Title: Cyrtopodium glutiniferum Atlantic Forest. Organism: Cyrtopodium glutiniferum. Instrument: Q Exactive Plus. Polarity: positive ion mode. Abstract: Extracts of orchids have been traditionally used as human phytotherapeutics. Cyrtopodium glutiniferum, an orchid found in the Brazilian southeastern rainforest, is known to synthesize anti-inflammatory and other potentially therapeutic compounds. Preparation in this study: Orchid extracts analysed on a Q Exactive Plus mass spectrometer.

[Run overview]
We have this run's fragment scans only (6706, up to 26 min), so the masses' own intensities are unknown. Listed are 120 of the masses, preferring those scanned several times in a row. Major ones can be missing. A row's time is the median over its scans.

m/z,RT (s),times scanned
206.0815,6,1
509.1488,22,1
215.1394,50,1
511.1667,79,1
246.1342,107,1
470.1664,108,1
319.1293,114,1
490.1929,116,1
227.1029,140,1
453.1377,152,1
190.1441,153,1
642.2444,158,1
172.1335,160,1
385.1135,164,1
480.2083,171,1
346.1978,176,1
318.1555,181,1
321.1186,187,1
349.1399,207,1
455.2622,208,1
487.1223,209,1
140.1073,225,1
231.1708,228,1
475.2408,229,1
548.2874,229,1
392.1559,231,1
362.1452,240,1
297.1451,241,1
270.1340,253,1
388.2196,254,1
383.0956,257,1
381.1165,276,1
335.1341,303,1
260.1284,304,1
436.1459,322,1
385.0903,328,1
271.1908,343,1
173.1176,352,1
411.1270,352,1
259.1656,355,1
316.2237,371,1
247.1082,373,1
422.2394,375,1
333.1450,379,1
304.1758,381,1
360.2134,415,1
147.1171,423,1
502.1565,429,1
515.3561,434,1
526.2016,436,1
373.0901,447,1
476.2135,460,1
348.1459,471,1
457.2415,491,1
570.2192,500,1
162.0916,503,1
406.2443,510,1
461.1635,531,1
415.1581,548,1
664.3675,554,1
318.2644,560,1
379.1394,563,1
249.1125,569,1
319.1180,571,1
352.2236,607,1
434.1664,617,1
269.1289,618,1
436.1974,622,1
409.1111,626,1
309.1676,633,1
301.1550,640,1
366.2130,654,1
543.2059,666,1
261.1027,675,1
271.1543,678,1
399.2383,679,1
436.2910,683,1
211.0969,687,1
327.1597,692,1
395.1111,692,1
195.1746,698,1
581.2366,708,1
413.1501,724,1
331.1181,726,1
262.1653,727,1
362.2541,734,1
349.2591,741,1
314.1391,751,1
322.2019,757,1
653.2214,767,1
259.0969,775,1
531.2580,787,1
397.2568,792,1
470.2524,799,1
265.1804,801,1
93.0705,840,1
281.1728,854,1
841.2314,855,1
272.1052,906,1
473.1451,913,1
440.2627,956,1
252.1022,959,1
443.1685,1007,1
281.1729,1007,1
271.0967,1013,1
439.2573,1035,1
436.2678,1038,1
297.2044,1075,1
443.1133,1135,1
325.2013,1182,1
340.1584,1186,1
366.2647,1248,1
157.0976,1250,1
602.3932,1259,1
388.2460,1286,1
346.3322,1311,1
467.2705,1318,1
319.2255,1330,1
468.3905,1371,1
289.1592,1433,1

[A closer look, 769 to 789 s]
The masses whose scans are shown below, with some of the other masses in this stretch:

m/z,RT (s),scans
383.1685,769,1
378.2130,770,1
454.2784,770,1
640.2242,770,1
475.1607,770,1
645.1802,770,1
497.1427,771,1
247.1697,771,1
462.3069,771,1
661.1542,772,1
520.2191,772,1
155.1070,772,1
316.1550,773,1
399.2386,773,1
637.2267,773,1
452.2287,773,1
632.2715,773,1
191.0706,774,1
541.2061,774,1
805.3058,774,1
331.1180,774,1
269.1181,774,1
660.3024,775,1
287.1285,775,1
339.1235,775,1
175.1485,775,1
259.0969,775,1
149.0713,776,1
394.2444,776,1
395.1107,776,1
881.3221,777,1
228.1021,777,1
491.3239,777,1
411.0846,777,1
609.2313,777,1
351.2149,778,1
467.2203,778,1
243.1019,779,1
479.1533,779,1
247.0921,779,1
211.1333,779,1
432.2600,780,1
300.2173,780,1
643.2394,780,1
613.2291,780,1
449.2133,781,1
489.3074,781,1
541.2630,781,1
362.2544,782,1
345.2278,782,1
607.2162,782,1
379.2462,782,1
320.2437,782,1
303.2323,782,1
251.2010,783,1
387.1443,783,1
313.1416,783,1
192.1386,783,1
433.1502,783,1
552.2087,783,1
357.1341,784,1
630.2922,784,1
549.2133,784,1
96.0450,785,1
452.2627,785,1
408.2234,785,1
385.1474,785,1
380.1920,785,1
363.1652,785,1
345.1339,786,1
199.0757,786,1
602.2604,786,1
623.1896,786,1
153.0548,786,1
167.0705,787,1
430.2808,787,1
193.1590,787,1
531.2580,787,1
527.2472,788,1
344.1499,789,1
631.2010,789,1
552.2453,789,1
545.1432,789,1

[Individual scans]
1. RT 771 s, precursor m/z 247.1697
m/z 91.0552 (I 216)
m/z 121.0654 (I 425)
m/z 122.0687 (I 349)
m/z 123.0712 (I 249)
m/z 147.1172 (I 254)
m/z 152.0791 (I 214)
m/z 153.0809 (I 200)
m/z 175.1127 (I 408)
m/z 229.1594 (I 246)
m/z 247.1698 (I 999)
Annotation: Likely formula C16H22O2 ([M+H]+, ion C16H23O2+). (p = 0.75).
Fragment ions:
- 247.1698 C16H23O2+ precursor
- 229.1594 C16H21O+ (H2O lost)
- 175.1127 C12H15O+ (C4H8O lost)
- 147.1172 C11H15+
- 121.0654 C8H9O+
- 91.0552 C7H7+

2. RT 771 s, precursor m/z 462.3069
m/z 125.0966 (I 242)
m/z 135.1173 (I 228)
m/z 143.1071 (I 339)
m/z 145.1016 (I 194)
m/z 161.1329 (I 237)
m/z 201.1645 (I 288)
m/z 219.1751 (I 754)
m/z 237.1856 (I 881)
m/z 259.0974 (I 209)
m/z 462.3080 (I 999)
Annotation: Best ion formula, uncertain: C23H44NO8+. The call may need more than this one scan. (p = 0.63).
Fragment ions:
- 462.3080 C23H44NO8+ precursor
- 237.1856 C15H25O2+
- 219.1751 C15H23O+
- 201.1645 C15H21+
- 161.1329 C12H17+
- 145.1016 C11H13+
- 143.1071 C8H15O2+
- 135.1173 C10H15+
- 125.0966 C8H13O+

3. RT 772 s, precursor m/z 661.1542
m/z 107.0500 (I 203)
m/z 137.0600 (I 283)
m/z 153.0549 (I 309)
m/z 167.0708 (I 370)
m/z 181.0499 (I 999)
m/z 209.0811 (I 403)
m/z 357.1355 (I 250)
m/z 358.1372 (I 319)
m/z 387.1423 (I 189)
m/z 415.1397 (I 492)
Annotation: Low-mass fragments fit 107.0500 C7H7O+.

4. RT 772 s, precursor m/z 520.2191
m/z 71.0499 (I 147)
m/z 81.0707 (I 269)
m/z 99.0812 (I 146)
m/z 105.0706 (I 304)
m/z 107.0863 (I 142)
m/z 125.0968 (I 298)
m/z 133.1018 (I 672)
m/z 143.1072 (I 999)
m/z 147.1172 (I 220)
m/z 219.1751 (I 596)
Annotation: Candidate ion formulas, none certain: C26H34NO10+, score 0.82. Under C26H34NO10+: assigned ions: 219.1751 C15H23O+, 147.1172 C11H15+, 143.1072 C8H15O2+, 133.1018 C10H13+, 125.0968 C8H13O+, 107.0863 C8H11+, 105.0706 C8H9+, 99.0812 C6H11O+, 81.0707 C6H9+, 71.0499 C4H7O+.

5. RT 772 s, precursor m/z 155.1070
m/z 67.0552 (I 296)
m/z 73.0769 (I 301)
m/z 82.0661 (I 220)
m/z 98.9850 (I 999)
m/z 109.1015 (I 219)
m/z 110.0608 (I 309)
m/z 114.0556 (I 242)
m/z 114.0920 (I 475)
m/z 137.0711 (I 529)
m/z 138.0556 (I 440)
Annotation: Losses from the precursor: CH2O2 to 109.1015. Low-mass fragments fit 114.0920 C6H12NO+, 110.0608 C6H8NO+, 109.1015 C8H13+.

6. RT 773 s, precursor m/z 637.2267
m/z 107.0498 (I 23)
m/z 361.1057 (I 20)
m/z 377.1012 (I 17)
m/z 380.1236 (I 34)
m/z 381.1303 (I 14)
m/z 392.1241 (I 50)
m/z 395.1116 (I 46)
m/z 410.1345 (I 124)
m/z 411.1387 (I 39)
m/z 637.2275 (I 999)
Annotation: Likely formula C32H38O12 ([M+Na]+, ion C32H38NaO12+).

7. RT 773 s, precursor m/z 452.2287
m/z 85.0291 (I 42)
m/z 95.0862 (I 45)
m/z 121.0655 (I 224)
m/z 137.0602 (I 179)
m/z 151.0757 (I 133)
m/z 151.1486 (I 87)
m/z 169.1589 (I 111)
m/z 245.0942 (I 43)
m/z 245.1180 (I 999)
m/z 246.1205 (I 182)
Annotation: Likely formula C23H30O8 ([M+NH4]+, ion C23H34NO8+). (p = 0.83).
Fragment ions:
- 245.1180 C15H17O3+
- 169.1589 C11H21O+
- 151.1486 C11H19+
- 151.0757 C9H11O2+
- 137.0602 C8H9O2+
- 121.0655 C8H9O+
- 95.0862 C7H11+
- 85.0291 C4H5O2+

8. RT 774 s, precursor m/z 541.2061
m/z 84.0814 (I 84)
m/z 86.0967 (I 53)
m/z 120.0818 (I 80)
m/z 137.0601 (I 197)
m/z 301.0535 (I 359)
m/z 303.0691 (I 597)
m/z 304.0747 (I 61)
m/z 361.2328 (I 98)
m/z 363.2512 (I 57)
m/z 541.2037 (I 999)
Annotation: Low-mass fragments fit 120.0818 C8H10N+, 86.0967 C5H12N+, 84.0814 C5H10N+.

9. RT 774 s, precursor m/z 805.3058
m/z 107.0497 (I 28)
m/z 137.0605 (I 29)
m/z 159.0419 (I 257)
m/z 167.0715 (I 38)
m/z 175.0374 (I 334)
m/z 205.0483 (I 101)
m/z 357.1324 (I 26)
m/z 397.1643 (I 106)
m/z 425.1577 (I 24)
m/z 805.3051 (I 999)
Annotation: Low-mass fragments fit 167.0715 C9H11O3+, 137.0605 C8H9O2+, 107.0497 C7H7O+.

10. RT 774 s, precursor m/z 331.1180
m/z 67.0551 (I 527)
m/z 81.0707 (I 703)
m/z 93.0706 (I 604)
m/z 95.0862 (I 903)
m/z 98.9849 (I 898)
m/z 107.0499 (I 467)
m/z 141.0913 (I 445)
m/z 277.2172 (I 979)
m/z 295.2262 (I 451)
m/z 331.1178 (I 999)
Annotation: Best ion formula, uncertain: C18H19O6+. This ion alone may not settle the call. (p = 0.70).
Fragment ions:
- 331.1178 C18H19O6+ precursor
- 141.0913 C8H13O2+
- 107.0499 C7H7O+
- 95.0862 C7H11+
- 93.0706 C7H9+
- 81.0707 C6H9+
- 67.0551 C5H7+

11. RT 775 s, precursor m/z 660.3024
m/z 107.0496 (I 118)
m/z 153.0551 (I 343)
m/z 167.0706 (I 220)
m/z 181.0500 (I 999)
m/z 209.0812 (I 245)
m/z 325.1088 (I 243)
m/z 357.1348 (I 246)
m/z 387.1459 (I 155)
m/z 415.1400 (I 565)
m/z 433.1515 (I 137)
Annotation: Low-mass fragments fit 153.0551 C8H9O3+, 107.0496 C7H7O+.

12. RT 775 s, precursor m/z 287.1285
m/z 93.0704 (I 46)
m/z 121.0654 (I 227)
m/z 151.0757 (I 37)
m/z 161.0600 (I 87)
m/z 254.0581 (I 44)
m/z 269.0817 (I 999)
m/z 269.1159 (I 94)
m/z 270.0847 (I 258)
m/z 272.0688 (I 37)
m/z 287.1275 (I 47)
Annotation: Composition C17H19O4+; not identified further. This ion alone may not settle the call. Some main peaks are unassigned, so the spectrum may be mixed.

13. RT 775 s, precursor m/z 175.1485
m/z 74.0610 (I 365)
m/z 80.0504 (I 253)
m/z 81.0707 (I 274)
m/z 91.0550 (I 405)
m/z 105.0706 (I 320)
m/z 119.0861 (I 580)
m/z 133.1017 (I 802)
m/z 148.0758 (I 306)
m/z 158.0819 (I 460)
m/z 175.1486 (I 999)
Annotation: Losses from the precursor: C3H6 to 133.1017, C4H8 to 119.0861. Low-mass fragments fit 133.1017 C10H13+, 119.0861 C9H11+, 105.0706 C8H9+, 91.0550 C7H7+, 81.0707 C6H9+. Possible markers: 91.0550 (benzyl or tropylium).

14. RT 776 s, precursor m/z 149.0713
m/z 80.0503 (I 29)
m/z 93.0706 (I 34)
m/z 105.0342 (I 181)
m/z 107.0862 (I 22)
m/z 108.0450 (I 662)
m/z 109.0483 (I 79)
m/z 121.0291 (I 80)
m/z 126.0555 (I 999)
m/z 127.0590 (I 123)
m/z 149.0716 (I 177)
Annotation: Best ion formula, uncertain: C8H9N2O+.

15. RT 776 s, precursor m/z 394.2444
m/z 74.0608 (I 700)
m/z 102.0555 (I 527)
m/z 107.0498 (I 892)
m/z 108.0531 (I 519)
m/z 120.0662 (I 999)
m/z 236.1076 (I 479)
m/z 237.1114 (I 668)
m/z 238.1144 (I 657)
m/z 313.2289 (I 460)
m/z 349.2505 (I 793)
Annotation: Best ion formula, uncertain: C18H36NO8+. The call may need more than this one scan. (p = 0.59).
Fragment ions:
- 107.0498 C7H7O+

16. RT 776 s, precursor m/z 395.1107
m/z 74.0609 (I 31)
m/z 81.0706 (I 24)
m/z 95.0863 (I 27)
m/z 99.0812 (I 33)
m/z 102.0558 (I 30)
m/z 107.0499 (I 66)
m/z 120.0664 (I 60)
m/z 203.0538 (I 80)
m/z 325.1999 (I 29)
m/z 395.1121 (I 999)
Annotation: Best ion formula, uncertain: C20H20NaO7+. (p = 0.73).
Fragment ions:
- 395.1121 C20H20NaO7+ precursor
- 203.0538 C6H12NaO6+
- 107.0499 C7H7O+
- 99.0812 C6H11O+
- 95.0863 C7H11+
- 81.0706 C6H9+

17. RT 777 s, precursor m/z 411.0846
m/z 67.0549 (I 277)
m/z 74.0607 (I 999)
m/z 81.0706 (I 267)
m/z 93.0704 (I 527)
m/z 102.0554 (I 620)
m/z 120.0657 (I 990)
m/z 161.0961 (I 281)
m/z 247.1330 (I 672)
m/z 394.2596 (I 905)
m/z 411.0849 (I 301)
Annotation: Low-mass fragments fit 120.0657 C4H10NO3+, 102.0554 C4H8NO2+, 93.0704 C7H9+, 81.0706 C6H9+, 74.0607 C3H8NO+, 67.0549 C5H7+.

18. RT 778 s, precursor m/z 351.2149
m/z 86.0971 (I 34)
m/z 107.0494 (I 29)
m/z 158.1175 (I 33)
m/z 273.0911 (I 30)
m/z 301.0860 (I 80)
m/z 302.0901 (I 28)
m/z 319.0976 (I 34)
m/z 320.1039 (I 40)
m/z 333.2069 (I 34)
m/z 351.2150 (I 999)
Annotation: Low-mass fragments fit 107.0494 C7H7O+, 86.0971 C5H12N+. Possible markers: 86.0971 (leucine or isoleucine immonium).

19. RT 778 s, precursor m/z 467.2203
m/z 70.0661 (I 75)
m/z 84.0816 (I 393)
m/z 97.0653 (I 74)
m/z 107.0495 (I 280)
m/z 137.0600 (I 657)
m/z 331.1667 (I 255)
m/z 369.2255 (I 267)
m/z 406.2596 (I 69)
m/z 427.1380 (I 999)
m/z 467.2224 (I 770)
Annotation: Low-mass fragments fit 107.0495 C7H7O+, 97.0653 C6H9O+, 84.0816 C5H10N+. Possible markers: 84.0816 (lysine or pipecolate immonium).

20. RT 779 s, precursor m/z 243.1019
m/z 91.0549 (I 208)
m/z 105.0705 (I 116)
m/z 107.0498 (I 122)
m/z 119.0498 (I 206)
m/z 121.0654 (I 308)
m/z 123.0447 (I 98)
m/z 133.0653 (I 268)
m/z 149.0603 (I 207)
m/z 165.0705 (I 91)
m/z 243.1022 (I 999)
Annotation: [M+H]+ of C15H14O3; probably Pinostilbene, COc1cc(O)cc(C=Cc2ccc(O)cc2)c1 or a near isomer. (p = 0.79). Likely class: Stilbenes.
Candidates for C15H14O3 [M+H]+, with the chance of each:
- Pinostilbene, COc1cc(O)cc(C=Cc2ccc(O)cc2)c1 (0.22)
- 3-[2-(2-hydroxyphenyl)ethenyl]-5-methoxyphenol, COc1cc(O)cc(C=Cc2ccccc2O)c1 (0.11)
- Desoxyrhapontigenin, COc1ccc(C=Cc2cc(O)cc(O)c2)cc1 (0.05)
- 3-[(E)-2-(3-hydroxyphenyl)ethenyl]-5-methoxyphenol, COc1cc(O)cc(C=Cc2cccc(O)c2)c1 (0.03)
- not listed (0.59)
Fragment ions:
- 243.1022 C15H15O3+ precursor
- 165.0705 C13H9+ (C2H6O3 lost)
- 149.0603 C9H9O2+ (C6H6O lost)
- 133.0653 C9H9O+
- 123.0447 C7H7O2+
- 121.0654 C8H9O+
- 119.0498 C8H7O+
- 107.0498 C7H7O+
- 105.0705 C8H9+
- 91.0549 C7H7+

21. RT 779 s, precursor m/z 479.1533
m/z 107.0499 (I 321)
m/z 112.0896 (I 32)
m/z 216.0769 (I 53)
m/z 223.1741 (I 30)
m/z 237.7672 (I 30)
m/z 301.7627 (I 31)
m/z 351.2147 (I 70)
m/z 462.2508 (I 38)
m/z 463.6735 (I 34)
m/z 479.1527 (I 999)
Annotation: Best ion formula, uncertain: C21H28NaO11+. (p = 0.73).
Fragment ions:
- 479.1527 C21H28NaO11+ precursor
- 216.0769 C11H13NaO3+•
- 107.0499 C7H7O+

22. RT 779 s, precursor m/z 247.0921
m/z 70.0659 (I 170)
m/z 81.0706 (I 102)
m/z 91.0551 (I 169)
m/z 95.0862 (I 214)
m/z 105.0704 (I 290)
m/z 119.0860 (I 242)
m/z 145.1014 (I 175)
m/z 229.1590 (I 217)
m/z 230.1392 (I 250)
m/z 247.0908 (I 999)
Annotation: Low-mass fragments fit 119.0860 C9H11+, 105.0704 C8H9+, 95.0862 C7H11+, 91.0551 C7H7+, 81.0706 C6H9+, 70.0659 C4H8N+. Possible markers: 91.0551 (benzyl or tropylium), 70.0659 (proline immonium).

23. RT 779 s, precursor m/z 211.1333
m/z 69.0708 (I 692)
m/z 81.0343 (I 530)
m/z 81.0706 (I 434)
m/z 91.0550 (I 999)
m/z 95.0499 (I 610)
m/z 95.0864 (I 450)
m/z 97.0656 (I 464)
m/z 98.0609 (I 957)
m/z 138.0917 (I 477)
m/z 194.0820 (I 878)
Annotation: Low-mass fragments fit 138.0917 C8H12NO+, 97.0656 C6H9O+, 95.0864 C7H11+, 95.0499 C6H7O+, 91.0550 C7H7+, 81.0706 C6H9+, 81.0343 C5H5O+. Possible markers: 91.0550 (benzyl or tropylium).

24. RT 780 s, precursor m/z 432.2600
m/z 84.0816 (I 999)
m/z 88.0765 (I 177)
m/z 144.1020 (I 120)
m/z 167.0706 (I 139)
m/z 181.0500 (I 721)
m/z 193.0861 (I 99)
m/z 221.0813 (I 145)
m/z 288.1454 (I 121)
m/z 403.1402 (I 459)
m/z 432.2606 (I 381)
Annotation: Best ion formula, uncertain: C21H38NO8+. The call may need more than this one scan. (p = 0.59).
Fragment ions:
- 432.2606 C21H38NO8+ precursor
- 288.1454 C13H22NO6+
- 221.0813 C12H13O4+
- 193.0861 C11H13O3+
- 181.0500 C9H9O4+
- 167.0706 C9H11O3+

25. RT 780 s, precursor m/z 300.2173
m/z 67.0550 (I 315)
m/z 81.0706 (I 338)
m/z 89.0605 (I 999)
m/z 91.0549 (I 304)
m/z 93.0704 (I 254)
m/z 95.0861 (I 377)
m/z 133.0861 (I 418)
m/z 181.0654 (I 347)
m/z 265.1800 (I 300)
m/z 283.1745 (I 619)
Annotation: Likely formula C16H26O4 ([M+NH4]+, ion C16H30NO4+). (p = 0.83).
Fragment ions:
- 95.0861 C7H11+
- 93.0704 C7H9+
- 91.0549 C7H7+
- 81.0706 C6H9+
- 67.0550 C5H7+

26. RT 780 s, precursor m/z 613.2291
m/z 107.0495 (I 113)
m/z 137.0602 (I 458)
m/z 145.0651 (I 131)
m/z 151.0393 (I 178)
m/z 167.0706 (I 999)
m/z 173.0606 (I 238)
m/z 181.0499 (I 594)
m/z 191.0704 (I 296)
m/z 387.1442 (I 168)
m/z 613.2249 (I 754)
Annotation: Low-mass fragments fit 151.0393 C8H7O3+, 145.0651 C10H9O+, 107.0495 C7H7O+.

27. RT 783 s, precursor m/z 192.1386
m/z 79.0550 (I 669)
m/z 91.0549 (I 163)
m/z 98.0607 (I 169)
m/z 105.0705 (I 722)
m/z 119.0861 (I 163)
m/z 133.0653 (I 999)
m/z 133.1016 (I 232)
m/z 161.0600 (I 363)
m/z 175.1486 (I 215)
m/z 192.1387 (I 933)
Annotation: Likely formula C12H17NO ([M+H]+, ion C12H18NO+). (p = 0.81).
Fragment ions:
- 192.1387 C12H18NO+ precursor
- 133.1016 C10H13+ (C2H5NO lost)
- 133.0653 C9H9O+ (C3H9N lost)
- 119.0861 C9H11+ (C3H7NO lost)
- 105.0705 C8H9+ (C4H9NO lost)
- 98.0607 C5H8NO+ (C7H10 lost)
- 91.0549 C7H7+
- 79.0550 C6H7+

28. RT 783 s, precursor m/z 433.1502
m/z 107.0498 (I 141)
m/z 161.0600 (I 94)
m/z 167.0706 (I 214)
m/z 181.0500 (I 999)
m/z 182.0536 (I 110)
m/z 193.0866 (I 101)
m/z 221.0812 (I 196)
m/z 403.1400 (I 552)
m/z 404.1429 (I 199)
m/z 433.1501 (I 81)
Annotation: Likely formula C22H24O9 ([M+H]+, ion C22H25O9+). (p = 0.85).
Candidates for C22H24O9 [M+H]+, with the chance of each:
- C=C(C(=O)c1cc(OC)c(O)c(OC)c1)C(CO)C(=O)c1cc(OC)c(O)c(OC)c1 (0.18)
- COc1cc(C2OC(=O)C3C(c4cc(OC)c(O)c(OC)c4)OCC23)cc(OC)c1O (in silico) (0.09)
- not listed (0.73)
Fragment ions:
- 433.1501 C22H25O9+ precursor
- 403.1400 C21H23O8+ (CH2O lost)
- 221.0812 C12H13O4+
- 193.0866 C11H13O3+
- 181.0500 C9H9O4+
- 167.0706 C9H11O3+
- 161.0600 C10H9O2+
- 107.0498 C7H7O+

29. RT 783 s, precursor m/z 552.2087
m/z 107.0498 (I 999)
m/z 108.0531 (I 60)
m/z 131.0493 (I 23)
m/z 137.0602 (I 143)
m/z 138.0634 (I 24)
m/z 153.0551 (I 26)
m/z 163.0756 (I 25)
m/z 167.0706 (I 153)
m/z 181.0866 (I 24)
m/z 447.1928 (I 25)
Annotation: Best ion formula, uncertain: C26H34NO12+. (p = 0.57).
Fragment ions:
- 167.0706 C9H11O3+
- 137.0602 C8H9O2+
- 107.0498 C7H7O+

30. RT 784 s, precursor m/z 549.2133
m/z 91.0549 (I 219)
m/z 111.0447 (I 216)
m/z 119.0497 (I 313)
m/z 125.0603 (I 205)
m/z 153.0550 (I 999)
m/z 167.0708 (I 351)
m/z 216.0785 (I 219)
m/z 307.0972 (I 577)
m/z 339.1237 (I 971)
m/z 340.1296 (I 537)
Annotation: Best ion formula, uncertain: C31H33O9+. (p = 0.74).
Fragment ions:
- 339.1237 C20H19O5+
- 307.0972 C19H15O4+
- 216.0785 C13H12O3+•
- 167.0708 C9H11O3+
- 153.0550 C8H9O3+
- 125.0603 C7H9O2+
- 119.0497 C8H7O+
- 111.0447 C6H7O2+
- 91.0549 C7H7+

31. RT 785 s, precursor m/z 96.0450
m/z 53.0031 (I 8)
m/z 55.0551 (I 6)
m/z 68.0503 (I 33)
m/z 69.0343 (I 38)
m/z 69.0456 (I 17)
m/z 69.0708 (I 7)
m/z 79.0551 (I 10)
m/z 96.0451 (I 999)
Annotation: Best ion formula, uncertain: C5H6NO+. (p = 0.57).
Fragment ions:
- 96.0451 C5H6NO+ precursor
- 69.0343 C4H5O+ (HCN lost)
- 68.0503 C4H6N+ (CO lost)
- 53.0031 C3HO+ (C2H5N lost)

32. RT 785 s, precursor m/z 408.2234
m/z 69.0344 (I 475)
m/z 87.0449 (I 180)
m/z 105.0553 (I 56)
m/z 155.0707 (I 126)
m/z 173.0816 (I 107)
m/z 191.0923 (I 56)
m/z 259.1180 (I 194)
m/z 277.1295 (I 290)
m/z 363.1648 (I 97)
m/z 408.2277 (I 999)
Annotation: Low-mass fragments fit 173.0816 C8H13O4+, 155.0707 C8H11O3+, 105.0553 C4H9O3+, 87.0449 C4H7O2+.

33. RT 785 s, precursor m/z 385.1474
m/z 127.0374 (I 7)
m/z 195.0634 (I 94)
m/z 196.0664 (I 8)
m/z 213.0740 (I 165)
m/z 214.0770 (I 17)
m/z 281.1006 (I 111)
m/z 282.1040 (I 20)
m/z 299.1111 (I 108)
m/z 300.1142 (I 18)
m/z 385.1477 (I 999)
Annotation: [M+Na]+ of C16H26O9, probably CC(O)CC(=O)OC(C)CC(=O)OC(C)CC(=O)OC(C)CC(=O)O. (p = 0.78). Likely class: Carboxylic acids and derivatives.
Candidates for C16H26O9 [M+Na]+, with the chance of each:
- CC(O)CC(=O)OC(C)CC(=O)OC(C)CC(=O)OC(C)CC(=O)O (0.78)
- not listed (0.22)
Fragment ions:
- 385.1477 C16H26NaO9+ precursor
- 299.1111 C12H20NaO7+ (C4H6O2 lost)
- 281.1006 C12H18NaO6+
- 213.0740 C8H14NaO5+
- 195.0634 C8H12NaO4+
- 127.0374 C4H8NaO3+

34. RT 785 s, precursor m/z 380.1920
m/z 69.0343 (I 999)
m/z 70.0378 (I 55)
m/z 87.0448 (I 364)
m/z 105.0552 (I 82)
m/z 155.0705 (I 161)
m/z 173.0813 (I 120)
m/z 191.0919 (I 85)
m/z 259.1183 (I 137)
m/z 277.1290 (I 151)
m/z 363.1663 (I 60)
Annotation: Elutes with scan 33, and together they fit one molecule, C16H26O9, as [M+Na]+ there and [M+NH4]+ here. [M+NH4]+ of C16H26O9, probably CC(O)CC(=O)OC(C)CC(=O)OC(C)CC(=O)OC(C)CC(=O)O. (p = 0.78). Likely class: Carboxylic acids and derivatives.
Candidates for C16H26O9 [M+NH4]+, with the chance of each:
- CC(O)CC(=O)OC(C)CC(=O)OC(C)CC(=O)OC(C)CC(=O)O (0.78)
- not listed (0.22)
Fragment ions:
- 363.1663 C16H27O9+ (NH3 lost)
- 277.1290 C12H21O7+
- 259.1183 C12H19O6+
- 191.0919 C8H15O5+
- 173.0813 C8H13O4+
- 155.0705 C8H11O3+
- 105.0552 C4H9O3+
- 87.0448 C4H7O2+
- 69.0343 C4H5O+

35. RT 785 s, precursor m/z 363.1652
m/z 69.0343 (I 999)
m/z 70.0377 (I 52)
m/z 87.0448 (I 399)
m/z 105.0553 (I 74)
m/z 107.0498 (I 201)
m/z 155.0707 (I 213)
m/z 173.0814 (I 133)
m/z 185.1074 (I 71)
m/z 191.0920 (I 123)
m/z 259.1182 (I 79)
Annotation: Comes out with scan 33, and together they fit one molecule, C16H26O9, as [M+Na]+ there and [M+H]+ here. [M+H]+ of C16H26O9, probably CC(O)CC(=O)OC(C)CC(=O)OC(C)CC(=O)OC(C)CC(=O)O. (p = 0.70). Likely class: Carboxylic acids and derivatives.
Candidates for C16H26O9 [M+H]+, with the chance of each:
- CC(O)CC(=O)OC(C)CC(=O)OC(C)CC(=O)OC(C)CC(=O)O (0.70)
- not listed (0.30)
Fragment ions:
- 259.1182 C12H19O6+
- 191.0920 C8H15O5+
- 173.0814 C8H13O4+
- 155.0707 C8H11O3+
- 107.0498 C7H7O+
- 105.0553 C4H9O3+
- 87.0448 C4H7O2+
- 69.0343 C4H5O+

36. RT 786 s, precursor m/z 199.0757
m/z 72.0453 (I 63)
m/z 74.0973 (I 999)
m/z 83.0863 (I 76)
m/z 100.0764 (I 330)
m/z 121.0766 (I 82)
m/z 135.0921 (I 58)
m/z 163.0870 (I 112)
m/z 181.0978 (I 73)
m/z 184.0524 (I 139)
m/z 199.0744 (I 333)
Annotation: Best ion formula, uncertain: C13H11O2+. This ion alone may not settle the call. Some main peaks are unassigned, so the spectrum may be mixed.

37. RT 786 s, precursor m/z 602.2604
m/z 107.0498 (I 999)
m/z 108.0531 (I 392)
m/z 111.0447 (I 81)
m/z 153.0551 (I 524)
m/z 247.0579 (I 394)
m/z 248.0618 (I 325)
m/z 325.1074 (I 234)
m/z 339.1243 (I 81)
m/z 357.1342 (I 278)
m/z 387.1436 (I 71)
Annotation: Composition C31H40NO11+; not identified further. This scan alone may not settle the call. (p = 0.97).
Fragment ions:
- 357.1342 C20H21O6+
- 339.1243 C20H19O5+
- 248.0618 C5H14NO10+
- 153.0551 C8H9O3+
- 111.0447 C6H7O2+
- 107.0498 C7H7O+

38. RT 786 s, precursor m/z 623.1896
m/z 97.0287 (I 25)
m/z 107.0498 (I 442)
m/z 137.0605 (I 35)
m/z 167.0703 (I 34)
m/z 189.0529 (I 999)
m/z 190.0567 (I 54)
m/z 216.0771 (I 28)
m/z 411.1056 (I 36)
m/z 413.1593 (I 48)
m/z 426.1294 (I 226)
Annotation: Best ion formula, uncertain: C31H36KO11+. This ion alone may not settle the call. (p = 0.53).
Fragment ions:
- 189.0529 C6H14KO4+
- 107.0498 C7H7O+

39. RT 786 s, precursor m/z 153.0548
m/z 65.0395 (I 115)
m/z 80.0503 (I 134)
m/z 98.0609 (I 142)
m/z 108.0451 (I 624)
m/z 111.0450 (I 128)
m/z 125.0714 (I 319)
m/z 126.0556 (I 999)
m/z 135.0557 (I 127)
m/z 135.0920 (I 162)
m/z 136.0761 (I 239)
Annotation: Likely formula C8H8O3 ([M+H]+, ion C8H9O3+). Some main peaks are unassigned, so the spectrum may be mixed.

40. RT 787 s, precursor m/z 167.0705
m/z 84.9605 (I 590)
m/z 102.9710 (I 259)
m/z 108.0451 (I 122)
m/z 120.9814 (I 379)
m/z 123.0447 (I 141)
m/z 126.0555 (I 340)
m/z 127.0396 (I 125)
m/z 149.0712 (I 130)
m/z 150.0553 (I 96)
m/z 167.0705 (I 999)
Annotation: Best ion formula, uncertain: C9H11O3+. Some main peaks are unassigned, so the spectrum may be mixed.

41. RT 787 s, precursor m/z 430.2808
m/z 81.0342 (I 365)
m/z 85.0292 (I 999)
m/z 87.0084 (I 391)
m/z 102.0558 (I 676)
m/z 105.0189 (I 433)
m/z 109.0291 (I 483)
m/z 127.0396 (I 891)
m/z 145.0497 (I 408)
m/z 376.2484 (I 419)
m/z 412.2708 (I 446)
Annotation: Likely formula C22H39NO7 ([M+H]+, ion C22H40NO7+). (p = 0.74).
Fragment ions:
- 412.2708 C22H38NO6+ (H2O lost)
- 145.0497 C6H9O4+
- 127.0396 C6H7O3+
- 109.0291 C6H5O2+
- 105.0189 C3H5O4+
- 102.0558 C4H8NO2+
- 87.0084 C3H3O3+
- 85.0292 C4H5O2+
- 81.0342 C5H5O+

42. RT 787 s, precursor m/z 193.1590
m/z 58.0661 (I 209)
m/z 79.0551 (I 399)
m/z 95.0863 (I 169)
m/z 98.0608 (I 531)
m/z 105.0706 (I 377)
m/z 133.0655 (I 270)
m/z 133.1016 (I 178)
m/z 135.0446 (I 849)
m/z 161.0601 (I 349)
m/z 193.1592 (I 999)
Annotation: Composition C13H21O+; not identified further.

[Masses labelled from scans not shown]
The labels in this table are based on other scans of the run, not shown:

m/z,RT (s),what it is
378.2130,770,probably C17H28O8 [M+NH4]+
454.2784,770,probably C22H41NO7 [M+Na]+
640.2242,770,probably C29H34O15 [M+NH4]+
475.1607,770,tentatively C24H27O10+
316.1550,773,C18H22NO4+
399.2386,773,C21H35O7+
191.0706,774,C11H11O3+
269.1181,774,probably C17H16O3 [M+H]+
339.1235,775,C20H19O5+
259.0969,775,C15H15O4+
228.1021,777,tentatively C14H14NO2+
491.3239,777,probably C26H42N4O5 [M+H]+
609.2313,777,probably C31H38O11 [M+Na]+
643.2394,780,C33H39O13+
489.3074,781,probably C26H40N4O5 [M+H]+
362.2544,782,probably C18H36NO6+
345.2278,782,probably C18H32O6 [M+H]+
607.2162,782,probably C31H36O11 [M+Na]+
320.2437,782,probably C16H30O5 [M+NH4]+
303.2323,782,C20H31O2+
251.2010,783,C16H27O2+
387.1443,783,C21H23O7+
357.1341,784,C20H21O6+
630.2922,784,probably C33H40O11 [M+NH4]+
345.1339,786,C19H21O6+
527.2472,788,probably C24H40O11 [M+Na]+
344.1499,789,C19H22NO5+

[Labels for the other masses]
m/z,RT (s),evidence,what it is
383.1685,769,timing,probably [M+Na]+ of the molecule that gives 378.2130 (C17H28O8)
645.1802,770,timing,probably [M+Na]+ of the molecule that gives 640.2242 (C29H34O15)
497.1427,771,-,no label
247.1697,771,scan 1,probably C16H22O2 [M+H]+
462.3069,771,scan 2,tentatively C23H44NO8+
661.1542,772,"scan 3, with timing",probably [M+K]+ of the molecule that gives 640.2242 (C29H34O15)
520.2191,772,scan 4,no label
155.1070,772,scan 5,no label
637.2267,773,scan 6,probably C32H38O12 [M+Na]+
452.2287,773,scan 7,probably C23H30O8 [M+NH4]+
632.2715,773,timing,probably [M+NH4]+ of the molecule that gives 637.2267 (C32H38O12)
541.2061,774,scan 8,no label
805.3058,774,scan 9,no label
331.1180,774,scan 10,tentatively C18H19O6+
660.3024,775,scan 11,no label
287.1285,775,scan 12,probably C17H19O4+ (the spectrum may be mixed)
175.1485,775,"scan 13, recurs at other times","no label (perhaps background, or a peak's tail)"
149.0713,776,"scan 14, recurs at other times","tentatively C8H9N2O+ (perhaps background, or a peak's tail)"
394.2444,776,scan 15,tentatively C18H36NO8+
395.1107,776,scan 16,tentatively C20H20NaO7+
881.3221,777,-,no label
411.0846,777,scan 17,no label
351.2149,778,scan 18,no label
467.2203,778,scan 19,no label
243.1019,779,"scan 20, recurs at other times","likely Pinostilbene or an isomer, C15H14O3 [M+H]+ (perhaps background, or a peak's tail)"
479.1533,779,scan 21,tentatively C21H28NaO11+
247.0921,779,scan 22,no label
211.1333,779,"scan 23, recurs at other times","no label (perhaps background, or a peak's tail)"
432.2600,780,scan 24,tentatively C21H38NO8+
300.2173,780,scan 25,probably C16H26O4 [M+NH4]+
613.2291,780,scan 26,no label
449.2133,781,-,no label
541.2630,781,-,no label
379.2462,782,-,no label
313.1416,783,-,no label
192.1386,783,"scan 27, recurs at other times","probably C12H17NO [M+H]+ (perhaps background, or a peak's tail)"
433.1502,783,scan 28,probably C22H24O9 [M+H]+
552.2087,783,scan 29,tentatively C26H34NO12+
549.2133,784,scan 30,tentatively C31H33O9+
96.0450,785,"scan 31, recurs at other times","tentatively C5H6NO+ (perhaps background, or a peak's tail)"
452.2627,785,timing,probably [M+Na]+ of the molecule that gives 430.2808 (C22H39NO7)
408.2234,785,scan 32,no label
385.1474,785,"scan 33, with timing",probably [M+Na]+ of the molecule that gives 363.1652 (C16H26O9)
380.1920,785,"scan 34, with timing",probably [M+NH4]+ of the molecule that gives 363.1652 (C16H26O9)
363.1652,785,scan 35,"likely CC(O)CC(=O)OC(C)CC(=O)OC(C)CC(=O)OC(C)CC(=O)O, C16H26O9 [M+H]+"
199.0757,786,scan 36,tentatively C13H11O2+ (the spectrum may be mixed)
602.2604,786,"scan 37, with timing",probably [M+NH4]+ of the molecule that gives 607.2162 (C31H36O11)
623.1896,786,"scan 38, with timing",probably [M+K]+ of the molecule that gives 607.2162 (C31H36O11)
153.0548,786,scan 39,probably C8H8O3 [M+H]+ (the spectrum may be mixed)
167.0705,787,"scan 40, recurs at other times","tentatively C9H11O3+ (the spectrum may be mixed) (perhaps background, or a peak's tail)"
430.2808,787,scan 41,probably C22H39NO7 [M+H]+
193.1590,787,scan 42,probably C13H21O+
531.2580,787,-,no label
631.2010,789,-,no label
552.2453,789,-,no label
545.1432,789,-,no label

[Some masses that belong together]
- At 770 s, 2 masses probably come from one molecule, C17H28O8: 378.2130 [M+NH4]+ and 383.1685 [M+Na]+.
- At 770 s, 3 masses probably come from one molecule, C29H34O15: 640.2242 [M+NH4]+, 645.1802 [M+Na]+ and 661.1542 [M+K]+.
- At 773 s, 2 masses probably come from one molecule, C32H38O12: 637.2267 [M+Na]+ and 632.2715 [M+NH4]+.
- At 782 s, 3 masses probably come from one molecule, C31H36O11: 607.2162 [M+Na]+, 602.2604 [M+NH4]+ and 623.1896 [M+K]+.
- At 785 s, 3 masses probably come from one molecule, likely CC(O)CC(=O)OC(C)CC(=O)OC(C)CC(=O)OC(C)CC(=O)O (C16H26O9): 363.1652 [M+H]+, 385.1474 [M+Na]+ and 380.1920 [M+NH4]+.
- At 787 s, 2 masses probably come from one molecule, C22H39NO7: 430.2808 [M+H]+ and 452.2627 [M+Na]+.